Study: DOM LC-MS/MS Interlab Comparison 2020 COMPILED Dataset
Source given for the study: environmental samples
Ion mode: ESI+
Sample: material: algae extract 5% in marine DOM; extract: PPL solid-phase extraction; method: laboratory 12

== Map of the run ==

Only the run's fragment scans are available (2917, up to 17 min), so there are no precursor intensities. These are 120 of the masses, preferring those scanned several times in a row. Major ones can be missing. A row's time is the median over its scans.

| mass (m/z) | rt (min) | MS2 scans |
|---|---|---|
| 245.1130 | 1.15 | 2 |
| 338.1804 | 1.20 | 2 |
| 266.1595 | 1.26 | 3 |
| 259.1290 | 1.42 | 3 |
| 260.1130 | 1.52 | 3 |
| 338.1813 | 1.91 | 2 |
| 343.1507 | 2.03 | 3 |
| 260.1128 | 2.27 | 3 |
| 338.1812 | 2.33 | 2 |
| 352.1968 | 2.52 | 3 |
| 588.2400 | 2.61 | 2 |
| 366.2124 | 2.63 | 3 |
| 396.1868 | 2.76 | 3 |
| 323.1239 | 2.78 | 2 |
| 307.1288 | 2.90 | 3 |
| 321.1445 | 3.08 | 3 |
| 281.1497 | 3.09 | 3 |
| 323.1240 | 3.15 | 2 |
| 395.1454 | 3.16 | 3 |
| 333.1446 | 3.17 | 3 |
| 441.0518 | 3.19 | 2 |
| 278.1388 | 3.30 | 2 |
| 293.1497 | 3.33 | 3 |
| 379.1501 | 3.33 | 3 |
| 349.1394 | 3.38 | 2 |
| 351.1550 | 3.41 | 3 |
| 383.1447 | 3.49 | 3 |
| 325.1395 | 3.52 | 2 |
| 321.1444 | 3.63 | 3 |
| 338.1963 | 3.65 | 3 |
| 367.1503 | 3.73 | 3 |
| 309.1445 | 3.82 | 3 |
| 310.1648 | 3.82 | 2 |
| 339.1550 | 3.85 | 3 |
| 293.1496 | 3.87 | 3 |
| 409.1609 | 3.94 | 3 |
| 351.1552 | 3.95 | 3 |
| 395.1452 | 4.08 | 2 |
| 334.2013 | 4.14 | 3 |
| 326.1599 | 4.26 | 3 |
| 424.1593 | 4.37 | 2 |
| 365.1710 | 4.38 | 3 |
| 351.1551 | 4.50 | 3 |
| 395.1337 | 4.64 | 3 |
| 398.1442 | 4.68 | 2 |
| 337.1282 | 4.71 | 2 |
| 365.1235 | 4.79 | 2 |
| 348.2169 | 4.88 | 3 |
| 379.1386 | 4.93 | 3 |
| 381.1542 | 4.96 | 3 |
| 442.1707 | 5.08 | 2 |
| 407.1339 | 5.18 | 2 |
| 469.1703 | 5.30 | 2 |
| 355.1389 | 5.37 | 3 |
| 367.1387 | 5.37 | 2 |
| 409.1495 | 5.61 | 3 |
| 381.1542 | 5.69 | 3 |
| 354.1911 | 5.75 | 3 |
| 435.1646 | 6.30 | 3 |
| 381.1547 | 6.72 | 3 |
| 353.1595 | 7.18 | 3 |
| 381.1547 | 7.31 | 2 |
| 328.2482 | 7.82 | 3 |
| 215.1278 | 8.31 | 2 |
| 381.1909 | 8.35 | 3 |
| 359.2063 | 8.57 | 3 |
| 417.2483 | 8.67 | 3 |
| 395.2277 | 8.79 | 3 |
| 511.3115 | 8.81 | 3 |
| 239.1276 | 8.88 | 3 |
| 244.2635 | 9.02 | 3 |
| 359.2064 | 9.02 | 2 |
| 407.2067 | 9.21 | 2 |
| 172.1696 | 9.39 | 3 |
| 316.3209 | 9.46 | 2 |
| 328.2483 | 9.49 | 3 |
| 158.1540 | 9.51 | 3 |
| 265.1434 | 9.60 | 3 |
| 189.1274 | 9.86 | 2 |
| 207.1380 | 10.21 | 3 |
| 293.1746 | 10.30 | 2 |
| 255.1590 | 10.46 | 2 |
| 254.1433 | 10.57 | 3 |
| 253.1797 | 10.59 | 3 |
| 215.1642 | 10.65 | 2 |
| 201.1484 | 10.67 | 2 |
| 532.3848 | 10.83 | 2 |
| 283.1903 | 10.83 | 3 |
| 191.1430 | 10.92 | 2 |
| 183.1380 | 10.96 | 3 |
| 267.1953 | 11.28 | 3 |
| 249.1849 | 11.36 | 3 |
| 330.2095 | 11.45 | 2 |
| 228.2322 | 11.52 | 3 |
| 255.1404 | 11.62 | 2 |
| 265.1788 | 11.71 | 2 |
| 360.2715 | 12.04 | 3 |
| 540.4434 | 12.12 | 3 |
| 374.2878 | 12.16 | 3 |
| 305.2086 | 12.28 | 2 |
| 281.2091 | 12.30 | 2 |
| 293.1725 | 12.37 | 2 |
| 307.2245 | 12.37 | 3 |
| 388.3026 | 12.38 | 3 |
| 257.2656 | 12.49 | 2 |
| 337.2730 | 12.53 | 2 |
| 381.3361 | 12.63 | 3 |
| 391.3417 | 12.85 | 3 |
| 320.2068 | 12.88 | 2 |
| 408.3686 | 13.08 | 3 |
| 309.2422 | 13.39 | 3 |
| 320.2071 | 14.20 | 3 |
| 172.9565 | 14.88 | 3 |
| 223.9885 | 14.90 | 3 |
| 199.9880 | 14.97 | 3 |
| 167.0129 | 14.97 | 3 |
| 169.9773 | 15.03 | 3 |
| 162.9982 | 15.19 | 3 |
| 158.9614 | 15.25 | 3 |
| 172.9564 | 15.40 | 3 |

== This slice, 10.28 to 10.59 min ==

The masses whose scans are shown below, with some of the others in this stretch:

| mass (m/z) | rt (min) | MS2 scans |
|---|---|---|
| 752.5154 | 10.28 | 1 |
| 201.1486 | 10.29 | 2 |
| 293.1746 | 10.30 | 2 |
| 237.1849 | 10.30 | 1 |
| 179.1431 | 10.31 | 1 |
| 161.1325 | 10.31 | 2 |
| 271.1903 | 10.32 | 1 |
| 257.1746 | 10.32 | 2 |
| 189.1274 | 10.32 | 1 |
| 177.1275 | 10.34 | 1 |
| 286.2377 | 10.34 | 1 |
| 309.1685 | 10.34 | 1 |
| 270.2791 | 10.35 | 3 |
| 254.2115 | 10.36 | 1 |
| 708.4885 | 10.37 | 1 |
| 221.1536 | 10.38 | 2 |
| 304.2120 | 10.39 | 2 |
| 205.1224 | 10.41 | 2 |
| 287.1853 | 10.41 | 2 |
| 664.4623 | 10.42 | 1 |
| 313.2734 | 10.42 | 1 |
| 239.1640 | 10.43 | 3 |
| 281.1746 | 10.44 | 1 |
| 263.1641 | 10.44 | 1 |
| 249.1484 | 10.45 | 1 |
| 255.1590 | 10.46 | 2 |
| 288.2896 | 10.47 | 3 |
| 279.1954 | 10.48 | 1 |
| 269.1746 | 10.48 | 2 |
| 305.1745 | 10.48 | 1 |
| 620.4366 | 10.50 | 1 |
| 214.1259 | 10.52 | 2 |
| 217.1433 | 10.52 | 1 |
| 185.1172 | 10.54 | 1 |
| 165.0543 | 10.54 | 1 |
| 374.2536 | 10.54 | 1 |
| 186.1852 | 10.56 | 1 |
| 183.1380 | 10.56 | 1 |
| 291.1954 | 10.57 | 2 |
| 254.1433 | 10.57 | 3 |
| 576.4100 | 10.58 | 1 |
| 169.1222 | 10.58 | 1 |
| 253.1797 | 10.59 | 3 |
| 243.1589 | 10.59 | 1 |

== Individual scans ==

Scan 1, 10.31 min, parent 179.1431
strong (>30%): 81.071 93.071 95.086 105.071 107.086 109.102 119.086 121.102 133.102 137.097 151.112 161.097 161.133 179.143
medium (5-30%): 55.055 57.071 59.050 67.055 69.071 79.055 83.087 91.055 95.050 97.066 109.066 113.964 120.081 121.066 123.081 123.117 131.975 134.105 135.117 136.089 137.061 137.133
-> Precursor ion composition C12H19O+; no structure assigned.
Assigned peaks:
- m/z 55.055 C4H7+
- m/z 57.071 C4H9+
- m/z 59.050 C3H7O+
- m/z 67.055 C5H7+
- m/z 69.071 C5H9+
- m/z 79.055 C6H7+
- m/z 81.071 C6H9+
- m/z 83.087 C6H11+
- m/z 91.055 C7H7+
- m/z 93.071 C7H9+
- m/z 95.050 C6H7O+
- m/z 95.086 C7H11+
- m/z 97.066 C6H9O+
- m/z 105.071 C8H9+
- m/z 107.086 C8H11+
- m/z 109.066 C7H9O+
- m/z 109.102 C8H13+
- m/z 119.086 C9H11+
- m/z 121.066 C8H9O+
- m/z 123.117 C9H15+
- m/z 135.117 C10H15+
- m/z 136.089 C9H12O+•
- m/z 137.097 C9H13O+
- m/z 137.133 C10H17+
- m/z 151.112 C10H15O+
- m/z 161.133 C12H17+
- m/z 179.143 C12H19O+ (precursor)

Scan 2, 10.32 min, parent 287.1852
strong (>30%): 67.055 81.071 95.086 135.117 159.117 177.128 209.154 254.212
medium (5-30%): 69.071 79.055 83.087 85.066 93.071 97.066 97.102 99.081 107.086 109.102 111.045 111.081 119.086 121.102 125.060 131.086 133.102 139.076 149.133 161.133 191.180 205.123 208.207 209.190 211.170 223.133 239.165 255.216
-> Likely formula C15H26O5 ([M+H]+, ion C15H27O5+). (p = 0.97).
Assigned peaks:
- m/z 67.055 C5H7+
- m/z 69.071 C5H9+
- m/z 79.055 C6H7+
- m/z 81.071 C6H9+
- m/z 83.087 C6H11+
- m/z 85.066 C5H9O+
- m/z 93.071 C7H9+
- m/z 95.086 C7H11+
- m/z 97.066 C6H9O+
- m/z 97.102 C7H13+
- m/z 99.081 C6H11O+
- m/z 107.086 C8H11+
- m/z 109.102 C8H13+
- m/z 111.045 C6H7O2+
- m/z 111.081 C7H11O+
- m/z 119.086 C9H11+
- m/z 125.060 C7H9O2+
- m/z 131.086 C10H11+
- m/z 135.117 C10H15+
- m/z 139.076 C8H11O2+
- m/z 149.133 C11H17+
- m/z 159.117 C12H15+
- m/z 161.133 C12H17+
- m/z 177.128 C12H17O+
- m/z 191.180 C14H23+
- m/z 205.123 C13H17O2+
- m/z 209.154 C13H21O2+
- m/z 211.170 C13H23O2+

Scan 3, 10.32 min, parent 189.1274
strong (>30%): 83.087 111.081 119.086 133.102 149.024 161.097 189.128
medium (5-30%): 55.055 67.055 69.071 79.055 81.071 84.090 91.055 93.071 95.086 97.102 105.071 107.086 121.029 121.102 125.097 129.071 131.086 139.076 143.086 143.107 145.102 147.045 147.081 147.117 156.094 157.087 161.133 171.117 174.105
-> Ion formula C13H17O+; adduct and structure open. (p = 1.00).
Assigned peaks:
- m/z 55.055 C4H7+
- m/z 67.055 C5H7+
- m/z 69.071 C5H9+
- m/z 79.055 C6H7+
- m/z 81.071 C6H9+
- m/z 83.087 C6H11+
- m/z 91.055 C7H7+
- m/z 93.071 C7H9+
- m/z 95.086 C7H11+
- m/z 97.102 C7H13+
- m/z 105.071 C8H9+
- m/z 107.086 C8H11+
- m/z 111.081 C7H11O+
- m/z 119.086 C9H11+
- m/z 125.097 C8H13O+
- m/z 129.071 C10H9+
- m/z 131.086 C10H11+
- m/z 143.086 C11H11+
- m/z 147.081 C10H11O+
- m/z 147.117 C11H15+
- m/z 161.097 C11H13O+
- m/z 161.133 C12H17+
- m/z 171.117 C13H15+
- m/z 189.128 C13H17O+ (precursor)

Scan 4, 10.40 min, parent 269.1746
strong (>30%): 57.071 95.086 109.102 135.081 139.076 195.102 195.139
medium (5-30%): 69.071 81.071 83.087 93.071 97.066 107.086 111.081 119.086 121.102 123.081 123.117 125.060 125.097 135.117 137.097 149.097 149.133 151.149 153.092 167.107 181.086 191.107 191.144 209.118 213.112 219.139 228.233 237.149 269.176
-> Likely formula C15H24O4 ([M+H]+, ion C15H25O4+). (p = 0.90).
Assigned peaks:
- m/z 57.071 C4H9+
- m/z 69.071 C5H9+
- m/z 81.071 C6H9+
- m/z 83.087 C6H11+
- m/z 93.071 C7H9+
- m/z 95.086 C7H11+
- m/z 97.066 C6H9O+
- m/z 107.086 C8H11+
- m/z 109.102 C8H13+
- m/z 111.081 C7H11O+
- m/z 119.086 C9H11+
- m/z 123.117 C9H15+
- m/z 125.060 C7H9O2+
- m/z 125.097 C8H13O+
- m/z 135.117 C10H15+
- m/z 137.097 C9H13O+
- m/z 139.076 C8H11O2+
- m/z 149.097 C10H13O+
- m/z 149.133 C11H17+
- m/z 151.149 C11H19+
- m/z 153.092 C9H13O2+
- m/z 167.107 C10H15O2+
- m/z 181.086 C10H13O3+
- m/z 191.107 C12H15O2+
- m/z 191.144 C13H19O+
- m/z 195.102 C11H15O3+
- m/z 195.139 C12H19O2+
- m/z 209.118 C12H17O3+
- m/z 219.139 C14H19O2+
- m/z 269.176 C15H25O4+ (precursor)

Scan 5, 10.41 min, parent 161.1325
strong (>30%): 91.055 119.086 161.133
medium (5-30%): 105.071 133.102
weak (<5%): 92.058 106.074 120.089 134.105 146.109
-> Ion formula C12H17+; adduct and structure open. (p = 1.00).
Assigned peaks:
- m/z 91.055 C7H7+
- m/z 105.071 C8H9+
- m/z 119.086 C9H11+
- m/z 161.133 C12H17+ (precursor)
Structure candidates for C12H18O [M+H-H2O]+, most likely first:
- 6% CC1(C)C2CC=C(C3(O)CC3)C1C2
- 6% 2-ethenyl-6-ethylidenebicyclo[2.2.2]octan-2-ol, C=CC1(O)CC2CCC1C(=CC)C2
- 88% none of these

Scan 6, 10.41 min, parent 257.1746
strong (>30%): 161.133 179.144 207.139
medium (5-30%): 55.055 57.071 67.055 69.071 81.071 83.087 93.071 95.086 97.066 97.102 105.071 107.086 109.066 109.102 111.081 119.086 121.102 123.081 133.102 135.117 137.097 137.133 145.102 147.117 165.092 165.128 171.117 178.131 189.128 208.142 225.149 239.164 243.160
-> Likely formula C14H24O4 ([M+H]+, ion C14H25O4+). (p = 0.96).
Assigned peaks:
- m/z 55.055 C4H7+
- m/z 57.071 C4H9+
- m/z 67.055 C5H7+
- m/z 69.071 C5H9+
- m/z 81.071 C6H9+
- m/z 83.087 C6H11+
- m/z 93.071 C7H9+
- m/z 95.086 C7H11+
- m/z 97.066 C6H9O+
- m/z 97.102 C7H13+
- m/z 105.071 C8H9+
- m/z 107.086 C8H11+
- m/z 109.066 C7H9O+
- m/z 109.102 C8H13+
- m/z 111.081 C7H11O+
- m/z 119.086 C9H11+
- m/z 135.117 C10H15+
- m/z 137.097 C9H13O+
- m/z 137.133 C10H17+
- m/z 147.117 C11H15+
- m/z 161.133 C12H17+
- m/z 165.128 C11H17O+
- m/z 171.117 C13H15+
- m/z 179.144 C12H19O+
- m/z 189.128 C13H17O+
- m/z 207.139 C13H19O2+
- m/z 225.149 C13H21O3+

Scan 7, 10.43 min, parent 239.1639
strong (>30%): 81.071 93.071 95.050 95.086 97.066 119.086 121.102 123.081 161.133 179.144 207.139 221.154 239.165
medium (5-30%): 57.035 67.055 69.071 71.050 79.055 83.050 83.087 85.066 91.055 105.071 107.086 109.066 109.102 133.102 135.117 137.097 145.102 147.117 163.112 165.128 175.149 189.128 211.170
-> Ion formula C14H23O3+; adduct and structure open. (p = 1.00).
Assigned peaks:
- m/z 57.035 C3H5O+
- m/z 67.055 C5H7+
- m/z 69.071 C5H9+
- m/z 71.050 C4H7O+
- m/z 79.055 C6H7+
- m/z 81.071 C6H9+
- m/z 83.050 C5H7O+
- m/z 83.087 C6H11+
- m/z 85.066 C5H9O+
- m/z 91.055 C7H7+
- m/z 93.071 C7H9+
- m/z 95.050 C6H7O+
- m/z 95.086 C7H11+
- m/z 97.066 C6H9O+
- m/z 105.071 C8H9+
- m/z 107.086 C8H11+
- m/z 109.066 C7H9O+
- m/z 109.102 C8H13+
- m/z 119.086 C9H11+
- m/z 135.117 C10H15+
- m/z 137.097 C9H13O+
- m/z 147.117 C11H15+
- m/z 161.133 C12H17+
- m/z 163.112 C11H15O+
- m/z 165.128 C11H17O+
- m/z 175.149 C13H19+
- m/z 179.144 C12H19O+
- m/z 189.128 C13H17O+
- m/z 207.139 C13H19O2+
- m/z 211.170 C13H23O2+
- m/z 239.165 C14H23O3+ (precursor)

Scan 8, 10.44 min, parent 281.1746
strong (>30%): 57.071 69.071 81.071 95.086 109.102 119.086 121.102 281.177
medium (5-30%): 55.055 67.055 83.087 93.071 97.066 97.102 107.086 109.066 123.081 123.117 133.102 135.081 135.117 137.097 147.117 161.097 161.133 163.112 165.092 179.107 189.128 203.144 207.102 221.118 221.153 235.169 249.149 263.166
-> Ion formula C16H25O4+; adduct and structure open. (p = 1.00).
Assigned peaks:
- m/z 55.055 C4H7+
- m/z 57.071 C4H9+
- m/z 67.055 C5H7+
- m/z 69.071 C5H9+
- m/z 81.071 C6H9+
- m/z 83.087 C6H11+
- m/z 93.071 C7H9+
- m/z 95.086 C7H11+
- m/z 97.066 C6H9O+
- m/z 97.102 C7H13+
- m/z 107.086 C8H11+
- m/z 109.066 C7H9O+
- m/z 109.102 C8H13+
- m/z 119.086 C9H11+
- m/z 123.117 C9H15+
- m/z 135.117 C10H15+
- m/z 137.097 C9H13O+
- m/z 147.117 C11H15+
- m/z 161.097 C11H13O+
- m/z 161.133 C12H17+
- m/z 163.112 C11H15O+
- m/z 165.092 C10H13O2+
- m/z 179.107 C11H15O2+
- m/z 189.128 C13H17O+
- m/z 203.144 C14H19O+
- m/z 221.118 C13H17O3+
- m/z 249.149 C15H21O3+
- m/z 263.166 C16H23O3+
- m/z 281.177 C16H25O4+ (precursor)

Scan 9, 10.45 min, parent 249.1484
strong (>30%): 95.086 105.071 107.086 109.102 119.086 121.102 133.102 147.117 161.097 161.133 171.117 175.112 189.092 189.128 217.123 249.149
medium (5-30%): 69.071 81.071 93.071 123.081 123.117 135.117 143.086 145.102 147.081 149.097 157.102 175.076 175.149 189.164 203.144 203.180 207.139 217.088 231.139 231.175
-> Ion formula C15H21O3+; adduct and structure open. (p = 1.00).
Assigned peaks:
- m/z 69.071 C5H9+
- m/z 81.071 C6H9+
- m/z 93.071 C7H9+
- m/z 95.086 C7H11+
- m/z 105.071 C8H9+
- m/z 107.086 C8H11+
- m/z 109.102 C8H13+
- m/z 119.086 C9H11+
- m/z 123.117 C9H15+
- m/z 135.117 C10H15+
- m/z 143.086 C11H11+
- m/z 147.081 C10H11O+
- m/z 147.117 C11H15+
- m/z 149.097 C10H13O+
- m/z 157.102 C12H13+
- m/z 161.097 C11H13O+
- m/z 161.133 C12H17+
- m/z 171.117 C13H15+
- m/z 175.076 C11H11O2+
- m/z 175.112 C12H15O+
- m/z 175.149 C13H19+
- m/z 189.092 C12H13O2+
- m/z 189.128 C13H17O+
- m/z 203.144 C14H19O+
- m/z 207.139 C13H19O2+
- m/z 217.123 C14H17O2+
- m/z 249.149 C15H21O3+ (precursor)

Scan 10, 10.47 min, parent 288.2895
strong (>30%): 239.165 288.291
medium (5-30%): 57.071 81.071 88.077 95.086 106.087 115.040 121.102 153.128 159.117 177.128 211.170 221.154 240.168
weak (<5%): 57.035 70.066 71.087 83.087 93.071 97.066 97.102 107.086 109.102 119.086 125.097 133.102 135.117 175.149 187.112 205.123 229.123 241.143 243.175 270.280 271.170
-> Ion formula C17H38NO2+; adduct and structure open.

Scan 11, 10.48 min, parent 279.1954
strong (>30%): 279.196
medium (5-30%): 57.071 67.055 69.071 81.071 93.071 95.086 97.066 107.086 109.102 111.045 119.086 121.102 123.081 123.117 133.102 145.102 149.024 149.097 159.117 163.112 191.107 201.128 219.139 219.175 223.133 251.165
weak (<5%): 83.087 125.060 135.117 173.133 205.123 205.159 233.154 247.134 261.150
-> Ion formula C17H27O3+; adduct and structure open. (p = 1.00).
Assigned peaks:
- m/z 57.071 C4H9+
- m/z 67.055 C5H7+
- m/z 69.071 C5H9+
- m/z 81.071 C6H9+
- m/z 83.087 C6H11+
- m/z 93.071 C7H9+
- m/z 95.086 C7H11+
- m/z 97.066 C6H9O+
- m/z 107.086 C8H11+
- m/z 109.102 C8H13+
- m/z 111.045 C6H7O2+
- m/z 119.086 C9H11+
- m/z 123.117 C9H15+
- m/z 125.060 C7H9O2+
- m/z 135.117 C10H15+
- m/z 149.097 C10H13O+
- m/z 159.117 C12H15+
- m/z 163.112 C11H15O+
- m/z 173.133 C13H17+
- m/z 191.107 C12H15O2+
- m/z 201.128 C14H17O+
- m/z 205.123 C13H17O2+
- m/z 205.159 C14H21O+
- m/z 219.139 C14H19O2+
- m/z 223.133 C13H19O3+
- m/z 233.154 C15H21O2+
- m/z 251.165 C15H23O3+
- m/z 279.196 C17H27O3+ (precursor)

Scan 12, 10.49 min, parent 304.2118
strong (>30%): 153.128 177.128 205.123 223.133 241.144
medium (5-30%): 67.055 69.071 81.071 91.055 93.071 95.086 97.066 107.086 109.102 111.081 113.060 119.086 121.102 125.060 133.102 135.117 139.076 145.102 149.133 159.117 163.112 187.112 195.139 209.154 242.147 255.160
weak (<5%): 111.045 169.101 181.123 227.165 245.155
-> Appears at about the same time as scan 2, and the two masses fit one molecule, C15H26O5, as [M+H]+ there and [M+NH4]+ here. That would make the ion C15H30NO5+.
Assigned peaks:
- m/z 67.055 C5H7+
- m/z 69.071 C5H9+
- m/z 81.071 C6H9+
- m/z 91.055 C7H7+
- m/z 93.071 C7H9+
- m/z 95.086 C7H11+
- m/z 97.066 C6H9O+
- m/z 107.086 C8H11+
- m/z 109.102 C8H13+
- m/z 111.045 C6H7O2+
- m/z 111.081 C7H11O+
- m/z 113.060 C6H9O2+
- m/z 119.086 C9H11+
- m/z 125.060 C7H9O2+
- m/z 135.117 C10H15+
- m/z 139.076 C8H11O2+
- m/z 149.133 C11H17+
- m/z 153.128 C10H17O+
- m/z 159.117 C12H15+
- m/z 163.112 C11H15O+
- m/z 177.128 C12H17O+
- m/z 187.112 C13H15O+
- m/z 195.139 C12H19O2+
- m/z 205.123 C13H17O2+
- m/z 209.154 C13H21O2+
- m/z 223.133 C13H19O3+
- m/z 227.165 C13H23O3+

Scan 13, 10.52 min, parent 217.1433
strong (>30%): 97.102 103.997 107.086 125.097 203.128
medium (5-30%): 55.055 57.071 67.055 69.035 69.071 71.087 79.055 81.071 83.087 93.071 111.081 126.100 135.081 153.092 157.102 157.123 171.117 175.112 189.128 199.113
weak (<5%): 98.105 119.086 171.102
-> [M+H]+ of C11H20O4; best candidate, uncertain: Dimethyl azelate, COC(=O)CCCCCCCC(=O)OC. (p = 0.68).
Assigned peaks:
- m/z 55.055 C4H7+
- m/z 57.071 C4H9+
- m/z 67.055 C5H7+
- m/z 69.035 C4H5O+
- m/z 69.071 C5H9+
- m/z 71.087 C5H11+
- m/z 79.055 C6H7+
- m/z 81.071 C6H9+
- m/z 83.087 C6H11+
- m/z 93.071 C7H9+
- m/z 97.102 C7H13+
- m/z 107.086 C8H11+
- m/z 111.081 C7H11O+
- m/z 119.086 C9H11+
- m/z 125.097 C8H13O+
- m/z 153.092 C9H13O2+
- m/z 157.123 C9H17O2+
- m/z 171.102 C9H15O3+
- m/z 203.128 C10H19O4+
Structure candidates for C11H20O4 [M+H]+, most likely first:
- 68% Dimethyl azelate, COC(=O)CCCCCCCC(=O)OC
- 4% 10-Methoxy-10-oxodecanoic acid, COC(=O)CCCCCCCCC(=O)O
- 28% none of these

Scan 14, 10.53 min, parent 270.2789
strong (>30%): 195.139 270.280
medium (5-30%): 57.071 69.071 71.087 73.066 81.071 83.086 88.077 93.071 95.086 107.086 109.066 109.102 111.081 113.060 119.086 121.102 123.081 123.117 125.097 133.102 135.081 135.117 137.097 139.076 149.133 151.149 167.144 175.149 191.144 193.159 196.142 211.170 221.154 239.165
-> Ion formula C17H36NO+; adduct and structure open. This ion alone may not settle the call.

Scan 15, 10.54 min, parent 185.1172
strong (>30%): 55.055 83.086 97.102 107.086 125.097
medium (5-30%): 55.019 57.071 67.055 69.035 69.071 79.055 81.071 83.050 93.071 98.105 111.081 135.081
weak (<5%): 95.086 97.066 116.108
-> Ion formula C10H17O3+; adduct and structure open. (p = 1.00).
Assigned peaks:
- m/z 55.019 C3H3O+
- m/z 55.055 C4H7+
- m/z 57.071 C4H9+
- m/z 67.055 C5H7+
- m/z 69.035 C4H5O+
- m/z 69.071 C5H9+
- m/z 79.055 C6H7+
- m/z 81.071 C6H9+
- m/z 83.050 C5H7O+
- m/z 83.086 C6H11+
- m/z 93.071 C7H9+
- m/z 95.086 C7H11+
- m/z 97.066 C6H9O+
- m/z 97.102 C7H13+
- m/z 107.086 C8H11+
- m/z 111.081 C7H11O+
- m/z 125.097 C8H13O+

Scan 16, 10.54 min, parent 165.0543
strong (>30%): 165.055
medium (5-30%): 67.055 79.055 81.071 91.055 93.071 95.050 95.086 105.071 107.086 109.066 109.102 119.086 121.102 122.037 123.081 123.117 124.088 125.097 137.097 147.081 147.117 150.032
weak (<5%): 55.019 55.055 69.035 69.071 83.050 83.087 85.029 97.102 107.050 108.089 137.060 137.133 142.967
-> Ion formula C9H9O3+; adduct and structure open.

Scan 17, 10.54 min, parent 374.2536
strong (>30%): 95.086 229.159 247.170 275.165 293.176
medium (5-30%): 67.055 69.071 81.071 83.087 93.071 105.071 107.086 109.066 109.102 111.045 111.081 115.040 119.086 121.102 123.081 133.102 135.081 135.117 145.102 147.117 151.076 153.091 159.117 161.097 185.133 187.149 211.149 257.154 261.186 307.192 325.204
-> Likely formula C19H32O6 ([M+NH4]+, ion C19H36NO6+). (p = 0.97).
Assigned peaks:
- m/z 67.055 C5H7+
- m/z 69.071 C5H9+
- m/z 81.071 C6H9+
- m/z 83.087 C6H11+
- m/z 93.071 C7H9+
- m/z 95.086 C7H11+
- m/z 105.071 C8H9+
- m/z 107.086 C8H11+
- m/z 109.066 C7H9O+
- m/z 109.102 C8H13+
- m/z 111.045 C6H7O2+
- m/z 111.081 C7H11O+
- m/z 115.040 C5H7O3+
- m/z 119.086 C9H11+
- m/z 135.117 C10H15+
- m/z 147.117 C11H15+
- m/z 151.076 C9H11O2+
- m/z 153.091 C9H13O2+
- m/z 159.117 C12H15+
- m/z 161.097 C11H13O+
- m/z 185.133 C14H17+
- m/z 187.149 C14H19+
- m/z 211.149 C16H19+
- m/z 229.159 C16H21O+
- m/z 261.186 C17H25O2+
- m/z 307.192 C18H27O4+
- m/z 325.204 C18H29O5+

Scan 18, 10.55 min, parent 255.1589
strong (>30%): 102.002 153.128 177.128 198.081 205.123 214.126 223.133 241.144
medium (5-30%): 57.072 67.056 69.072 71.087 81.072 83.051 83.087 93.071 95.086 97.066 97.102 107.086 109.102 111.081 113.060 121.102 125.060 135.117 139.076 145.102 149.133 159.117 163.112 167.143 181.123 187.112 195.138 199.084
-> Ion formula C14H23O4+; adduct and structure open. (p = 0.99).
Assigned peaks:
- m/z 93.071 C7H9+
- m/z 95.086 C7H11+
- m/z 97.066 C6H9O+
- m/z 97.102 C7H13+
- m/z 107.086 C8H11+
- m/z 109.102 C8H13+
- m/z 111.081 C7H11O+
- m/z 113.060 C6H9O2+
- m/z 125.060 C7H9O2+
- m/z 135.117 C10H15+
- m/z 139.076 C8H11O2+
- m/z 149.133 C11H17+
- m/z 153.128 C10H17O+
- m/z 159.117 C12H15+
- m/z 163.112 C11H15O+
- m/z 167.143 C11H19O+
- m/z 177.128 C12H17O+
- m/z 181.123 C11H17O2+
- m/z 187.112 C13H15O+
- m/z 195.138 C12H19O2+
- m/z 205.123 C13H17O2+

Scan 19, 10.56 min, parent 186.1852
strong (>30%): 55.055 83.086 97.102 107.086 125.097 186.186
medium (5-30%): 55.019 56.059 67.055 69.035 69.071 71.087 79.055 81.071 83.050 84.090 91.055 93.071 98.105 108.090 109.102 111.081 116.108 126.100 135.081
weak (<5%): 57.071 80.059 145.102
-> Likely formula C11H23NO ([M+H]+, ion C11H24NO+). (p = 0.79).
Assigned peaks:
- m/z 55.019 C3H3O+
- m/z 55.055 C4H7+
- m/z 57.071 C4H9+
- m/z 67.055 C5H7+
- m/z 69.035 C4H5O+
- m/z 69.071 C5H9+
- m/z 71.087 C5H11+
- m/z 79.055 C6H7+
- m/z 81.071 C6H9+
- m/z 83.050 C5H7O+
- m/z 83.086 C6H11+
- m/z 93.071 C7H9+
- m/z 97.102 C7H13+
- m/z 109.102 C8H13+
- m/z 116.108 C6H14NO+
- m/z 186.186 C11H24NO+ (precursor)
Structure candidates for C11H23NO [M+H]+, most likely first:
- 27% 1-amino-4,8-dimethylnon-7-en-2-ol, CC(C)=CCCC(C)CC(O)CN
- 12% 1,2-dimethyl-2-(methylamino)-3-propan-2-ylcyclopentan-1-ol, CNC1(C)C(C(C)C)CCC1(C)O
- 61% none of these

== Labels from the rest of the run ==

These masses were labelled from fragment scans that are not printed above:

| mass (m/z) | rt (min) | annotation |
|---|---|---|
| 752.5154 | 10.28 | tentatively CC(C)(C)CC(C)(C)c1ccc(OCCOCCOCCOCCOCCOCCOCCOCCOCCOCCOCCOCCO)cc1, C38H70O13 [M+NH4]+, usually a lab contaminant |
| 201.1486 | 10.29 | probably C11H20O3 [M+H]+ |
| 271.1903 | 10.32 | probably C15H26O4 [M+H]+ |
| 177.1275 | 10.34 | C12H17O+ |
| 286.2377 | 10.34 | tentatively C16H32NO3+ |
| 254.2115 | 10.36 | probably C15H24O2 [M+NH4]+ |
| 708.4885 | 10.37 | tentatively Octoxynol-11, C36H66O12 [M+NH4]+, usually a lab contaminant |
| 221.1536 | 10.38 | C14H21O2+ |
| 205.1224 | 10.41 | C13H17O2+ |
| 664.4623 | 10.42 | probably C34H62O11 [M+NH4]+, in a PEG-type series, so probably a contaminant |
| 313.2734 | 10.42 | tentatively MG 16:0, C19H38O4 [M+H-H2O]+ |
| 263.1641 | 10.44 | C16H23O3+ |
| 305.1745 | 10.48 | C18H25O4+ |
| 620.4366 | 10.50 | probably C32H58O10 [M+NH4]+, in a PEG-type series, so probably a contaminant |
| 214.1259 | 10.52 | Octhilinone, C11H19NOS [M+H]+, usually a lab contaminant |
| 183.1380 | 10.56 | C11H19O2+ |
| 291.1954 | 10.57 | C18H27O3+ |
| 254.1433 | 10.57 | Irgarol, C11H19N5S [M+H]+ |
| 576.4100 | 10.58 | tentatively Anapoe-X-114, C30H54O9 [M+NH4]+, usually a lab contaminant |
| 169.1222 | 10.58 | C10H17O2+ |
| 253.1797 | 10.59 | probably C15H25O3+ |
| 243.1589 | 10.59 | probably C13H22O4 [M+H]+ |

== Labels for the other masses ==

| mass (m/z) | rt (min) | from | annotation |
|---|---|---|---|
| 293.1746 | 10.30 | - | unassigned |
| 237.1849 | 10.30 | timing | probably [M+H]+ of the molecule that gives 254.2115 (C15H24O2) |
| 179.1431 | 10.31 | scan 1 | C12H19O+ |
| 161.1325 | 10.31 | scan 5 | C12H17+ |
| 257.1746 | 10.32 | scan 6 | probably C14H24O4 [M+H]+ |
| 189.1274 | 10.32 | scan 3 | C13H17O+ |
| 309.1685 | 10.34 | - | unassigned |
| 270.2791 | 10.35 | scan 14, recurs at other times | probably C17H36NO+ (perhaps background, or a peak's tail) |
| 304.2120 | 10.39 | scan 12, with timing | probably [M+NH4]+ of the molecule that gives 287.1853 (C15H26O5) |
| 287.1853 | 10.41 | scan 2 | probably C15H26O5 [M+H]+ |
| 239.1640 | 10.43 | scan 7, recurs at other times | C14H23O3+ (perhaps background, or a peak's tail) |
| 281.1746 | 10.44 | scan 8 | C16H25O4+ |
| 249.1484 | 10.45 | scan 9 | C15H21O3+ |
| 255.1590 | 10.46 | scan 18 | C14H23O4+ |
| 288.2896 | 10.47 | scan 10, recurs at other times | probably C17H38NO2+ (perhaps background, or a peak's tail) |
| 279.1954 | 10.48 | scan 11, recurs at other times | C17H27O3+ (perhaps background, or a peak's tail) |
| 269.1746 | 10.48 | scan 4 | probably C15H24O4 [M+H]+ |
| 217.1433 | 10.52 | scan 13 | tentatively Dimethyl azelate, C11H20O4 [M+H]+ |
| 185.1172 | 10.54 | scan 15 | C10H17O3+ |
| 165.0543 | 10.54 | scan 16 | probably C9H9O3+ |
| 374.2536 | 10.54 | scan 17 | probably C19H32O6 [M+NH4]+ |
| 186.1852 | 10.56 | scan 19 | probably C11H23NO [M+H]+ |

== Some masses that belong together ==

- At 10.36 min, 2 masses probably come from one molecule, C15H24O2: 254.2115 [M+NH4]+ and 237.1849 [M+H]+.
- At 10.41 min, 2 masses probably come from one molecule, C15H26O5: 287.1853 [M+H]+ and 304.2120 [M+NH4]+.